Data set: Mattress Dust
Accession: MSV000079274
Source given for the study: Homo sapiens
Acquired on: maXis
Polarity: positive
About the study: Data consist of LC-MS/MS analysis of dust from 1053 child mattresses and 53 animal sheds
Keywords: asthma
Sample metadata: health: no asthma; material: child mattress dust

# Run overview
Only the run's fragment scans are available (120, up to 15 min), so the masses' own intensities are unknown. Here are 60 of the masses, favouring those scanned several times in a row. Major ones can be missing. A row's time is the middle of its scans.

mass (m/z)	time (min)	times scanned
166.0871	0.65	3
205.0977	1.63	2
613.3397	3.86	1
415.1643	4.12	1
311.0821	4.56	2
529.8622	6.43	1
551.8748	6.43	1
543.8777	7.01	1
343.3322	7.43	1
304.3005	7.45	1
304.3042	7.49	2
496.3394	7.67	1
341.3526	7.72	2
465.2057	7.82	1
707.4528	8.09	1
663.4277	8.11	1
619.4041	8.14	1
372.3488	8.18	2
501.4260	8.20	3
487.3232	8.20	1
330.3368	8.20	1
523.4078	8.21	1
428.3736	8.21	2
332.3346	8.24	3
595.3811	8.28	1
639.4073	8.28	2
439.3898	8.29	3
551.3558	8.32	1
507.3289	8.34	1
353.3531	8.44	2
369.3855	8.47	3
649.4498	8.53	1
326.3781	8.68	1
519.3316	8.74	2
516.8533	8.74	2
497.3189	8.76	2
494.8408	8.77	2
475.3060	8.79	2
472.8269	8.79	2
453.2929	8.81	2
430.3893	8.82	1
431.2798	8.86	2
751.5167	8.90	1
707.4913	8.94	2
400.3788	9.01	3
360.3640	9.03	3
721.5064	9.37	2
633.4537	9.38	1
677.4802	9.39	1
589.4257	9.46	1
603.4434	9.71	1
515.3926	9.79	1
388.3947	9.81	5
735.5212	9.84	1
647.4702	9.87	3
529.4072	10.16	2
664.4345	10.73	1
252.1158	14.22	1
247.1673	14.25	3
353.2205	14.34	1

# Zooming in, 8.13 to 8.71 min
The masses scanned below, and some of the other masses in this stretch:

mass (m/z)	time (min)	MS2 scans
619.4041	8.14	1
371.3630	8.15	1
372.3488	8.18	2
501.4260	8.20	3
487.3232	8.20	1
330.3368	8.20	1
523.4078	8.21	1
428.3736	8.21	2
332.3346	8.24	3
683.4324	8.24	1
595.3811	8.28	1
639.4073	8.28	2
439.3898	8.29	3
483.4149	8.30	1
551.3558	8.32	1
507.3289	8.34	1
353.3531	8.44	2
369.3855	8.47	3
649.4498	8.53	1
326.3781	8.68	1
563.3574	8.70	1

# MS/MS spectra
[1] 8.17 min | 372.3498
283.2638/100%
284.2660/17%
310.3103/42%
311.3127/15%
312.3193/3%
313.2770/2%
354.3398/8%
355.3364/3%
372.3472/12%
Likely formula C22H45NO3 ([M+H]+, ion C22H46NO3+). Confidence 0.82.
Fragment ions:
  372.3472 = precursor
  354.3398 = C22H44NO2+ (H2O lost)
  310.3103 = C20H40NO+ (C2H6O2 lost)
  283.2638 = C18H35O2+ (C4H11NO lost)
Structure candidates for C22H46NO3 [M]+, most likely first:
  11% 2-hexadecanoyloxyethyl-(2-hydroxyethyl)-dimethylazanium, CCCCCCCCCCCCCCCC(=O)OCC[N+](C)(C)CCO
  89% something else

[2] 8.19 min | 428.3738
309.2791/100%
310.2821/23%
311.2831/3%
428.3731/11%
[M]+ of C25H50NO4; a weak lead is CCCCCCCCC=CCCCCCCCC(=O)OCC[N+](C)(CCO)CCO or something close to it. Confidence 0.59.
Fragment ions:
  428.3731 = precursor
  309.2791 = C20H37O2+ (C5H13NO2 lost)

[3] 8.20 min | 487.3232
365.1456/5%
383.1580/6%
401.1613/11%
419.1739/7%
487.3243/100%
Best ion formula, uncertain: C24H48NaO8+. Another ion of the same compound would help confirm this.

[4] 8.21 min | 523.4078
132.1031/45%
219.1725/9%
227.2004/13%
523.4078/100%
[M+Na]+ of C28H56N2O5; a weak lead is CCCCCCCCC=CCCCCCCCC(=O)OCCN(CCO)CCN(CCO)CCO or something close to it. Confidence 0.56. Likely class: Fatty Acyls. Another ion of the same compound would help confirm this.
Fragment ions:
  523.4078 = precursor
  227.2004 = C14H27O2+
  132.1031 = C6H14NO2+

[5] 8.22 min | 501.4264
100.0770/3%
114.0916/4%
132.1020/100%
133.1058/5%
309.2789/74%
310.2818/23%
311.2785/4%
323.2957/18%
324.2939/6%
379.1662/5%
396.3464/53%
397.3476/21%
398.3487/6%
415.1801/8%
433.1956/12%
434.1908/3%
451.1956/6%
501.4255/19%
Elutes with scan 4, and together they fit one molecule, C28H56N2O5, as [M+Na]+ there and [M+H]+ here. [M+H]+ of C28H56N2O5; a weak lead is CCCCCCCCC=CCCCCCCCC(=O)OCCN(CCO)CCN(CCO)CCO or something close to it. Confidence 0.61. Likely class: Fatty Acyls.
Fragment ions:
  501.4255 = precursor
  396.3464 = C24H46NO3+ (C4H11NO2 lost)
  323.2957 = C21H39O2+ (C7H18N2O3 lost)
  309.2789 = C20H37O2+ (C8H20N2O3 lost)
  132.1020 = C6H14NO2+

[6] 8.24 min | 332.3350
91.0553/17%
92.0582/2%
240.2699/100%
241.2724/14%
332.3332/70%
[M]+ of C23H42N; a weak lead is dodecyl-[(4-ethylphenyl)methyl]-dimethylazanium, CCCCCCCCCCCC[N+](C)(C)Cc1ccc(CC)cc1 or something close to it. A better scan would help confirm this. Confidence 0.50.
Fragment ions:
  332.3332 = precursor
  240.2699 = C16H34N+ (C7H8 lost)
  91.0553 = C7H7+

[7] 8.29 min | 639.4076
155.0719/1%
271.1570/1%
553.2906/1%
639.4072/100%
Tentatively Nonoxynol-9, CCCCCCCCCc1ccc(OCCOCCOCCOCCOCCOCCOCCOCCOCCO)cc1 (C33H60O10, [M+Na]+). A better scan would help confirm this. Confidence 0.54.
Fragment ions:
  639.4072 = precursor
  271.1570 = C14H23O5+
  155.0719 = C8H11O3+
Structure candidates for C33H60O10 [M+Na]+, most likely first:
  54% Nonoxynol-9, CCCCCCCCCc1ccc(OCCOCCOCCOCCOCCOCCOCCOCCOCCO)cc1
  5% CCCCCCCCCOCCOCCOCCOCCOCCOCCOCCOCCOCCOc1ccccc1
  5% CCCCCCCCCc1ccccc1OCCOCCOCCOCCOCCOCCOCCOCCOCCO
  36% something else

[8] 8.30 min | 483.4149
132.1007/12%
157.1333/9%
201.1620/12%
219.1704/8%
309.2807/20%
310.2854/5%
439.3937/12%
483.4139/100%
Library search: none. Ranked ion formulas (unconfirmed): C28H55N2O4+, score 0.78. The first would be C28H54N2O4 as [M+H]+. Under C28H55N2O4+: assigned product ions: 439.3937 C26H51N2O3+, 309.2807 C20H37O2+, 219.1704 C10H23N2O3+, 157.1333 C8H17N2O+, 132.1007 C6H14NO2+.

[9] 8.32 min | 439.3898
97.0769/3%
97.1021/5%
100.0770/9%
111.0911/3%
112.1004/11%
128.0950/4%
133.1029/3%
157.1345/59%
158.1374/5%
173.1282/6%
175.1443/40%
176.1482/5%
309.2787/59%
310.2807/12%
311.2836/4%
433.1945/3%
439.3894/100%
Best ion formula, uncertain: C26H51N2O3+. Another ion of the same compound would help confirm this. Confidence 0.83.
Fragment ions:
  439.3894 = precursor
  309.2787 = C20H37O2+ (C6H14N2O lost)
  175.1443 = C8H19N2O2+
  173.1282 = C8H17N2O2+
  157.1345 = C8H17N2O+
  133.1029 = C10H13+
  111.0911 = C6H11N2+
  100.0770 = C5H10NO+
  97.1021 = C7H13+
  97.0769 = C5H9N2+

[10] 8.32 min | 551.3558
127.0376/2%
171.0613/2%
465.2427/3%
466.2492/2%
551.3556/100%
Likely formula C29H52O8 ([M+Na]+, ion C29H52NaO8+). A better scan would help confirm this. Confidence 0.74.
Fragment ions:
  551.3556 = precursor
  465.2427 = C23H38NaO8+ (C6H14 lost)
  171.0613 = C6H12NaO4+
Structure candidates for C29H52O8 [M+Na]+, most likely first:
  33% CCCCCCC(C)(C)c1ccc(OCCOCCOCCOCCOCCOCCOCCO)cc1
  67% something else

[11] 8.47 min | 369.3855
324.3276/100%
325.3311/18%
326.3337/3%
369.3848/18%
Best ion formula, uncertain: C23H49N2O+. Confidence 0.80.
Fragment ions:
  369.3848 = precursor
  324.3276 = C21H42NO+ (C2H7N lost)
Structure candidates for C23H48N2O [M+H]+, most likely first:
  33% Stearamidopropyl dimethylamine, CCCCCCCCCCCCCCCCCC(=O)NCCCN(C)C
  16% N-[3-(dimethylamino)propyl]-16-methylheptadecanamide, CC(C)CCCCCCCCCCCCCCC(=O)NCCCN(C)C
  3% N-[1-(dimethylamino)propan-2-yl]octadecanamide, CCCCCCCCCCCCCCCCCC(=O)NC(C)CN(C)C
  48% something else

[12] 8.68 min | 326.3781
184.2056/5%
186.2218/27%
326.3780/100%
Likely Didecyl-dimethylammonium, CCCCCCCCCC[N+](C)(C)CCCCCCCCCC or a close isomer (C22H48N, [M]+). Confidence 0.80. Likely class: Organonitrogen compounds. A better scan would help confirm this.
Fragment ions:
  326.3780 = precursor
  186.2218 = C12H28N+ (C10H20 lost)
  184.2056 = C12H26N+ (C10H22 lost)

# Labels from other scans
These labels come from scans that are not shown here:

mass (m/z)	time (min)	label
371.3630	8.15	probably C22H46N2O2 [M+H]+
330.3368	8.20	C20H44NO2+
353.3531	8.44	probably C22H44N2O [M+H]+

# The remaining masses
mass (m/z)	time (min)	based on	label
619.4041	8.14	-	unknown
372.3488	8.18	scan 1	probably C22H45NO3 [M+H]+
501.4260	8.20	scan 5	tentatively CCCCCCCCC=CCCCCCCCC(=O)OCCN(CCO)CCN(CCO)CCO or an isomer, C28H56N2O5 [M+H]+
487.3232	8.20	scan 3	tentatively C24H48NaO8+
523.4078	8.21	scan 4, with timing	probably [M+Na]+ of the molecule that gives 501.4260 (tentatively CCCCCCCCC=CCCCCCCCC(=O)OCCN(CCO)CCN(CCO)CCO or an isomer)
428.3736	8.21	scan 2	tentatively CCCCCCCCC=CCCCCCCCC(=O)OCC[N+](C)(CCO)CCO or an isomer, C25H50NO4 [M]+, usually a lab contaminant
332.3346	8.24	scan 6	tentatively dodecyl-[(4-ethylphenyl)methyl]-dimethylazanium or an isomer, C23H42N [M]+, usually a lab contaminant
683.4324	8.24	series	probably a PEG-type polymer or detergent, one of a series with steps of C2H4O
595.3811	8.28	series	probably a PEG-type polymer or detergent, one of a series with steps of C2H4O
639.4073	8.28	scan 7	tentatively Nonoxynol-9, C33H60O10 [M+Na]+, usually a lab contaminant
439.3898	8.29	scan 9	tentatively C26H51N2O3+
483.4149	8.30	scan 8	unknown
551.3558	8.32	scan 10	probably C29H52O8 [M+Na]+, in a PEG-type series, so probably a contaminant
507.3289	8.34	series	probably a PEG-type polymer or detergent, one of a series with steps of C2H4O
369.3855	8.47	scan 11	tentatively C23H49N2O+
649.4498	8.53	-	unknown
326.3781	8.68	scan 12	likely Didecyl-dimethylammonium or an isomer, C22H48N [M]+, usually a lab contaminant
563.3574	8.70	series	probably a PEG-type polymer or detergent, one of a series with steps of C2H4O

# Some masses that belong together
- At 8.20 min, 2 masses probably come from one molecule, tentatively CCCCCCCCC=CCCCCCCCC(=O)OCCN(CCO)CCN(CCO)CCO or an isomer (C28H56N2O5): 501.4260 [M+H]+ and 523.4078 [M+Na]+.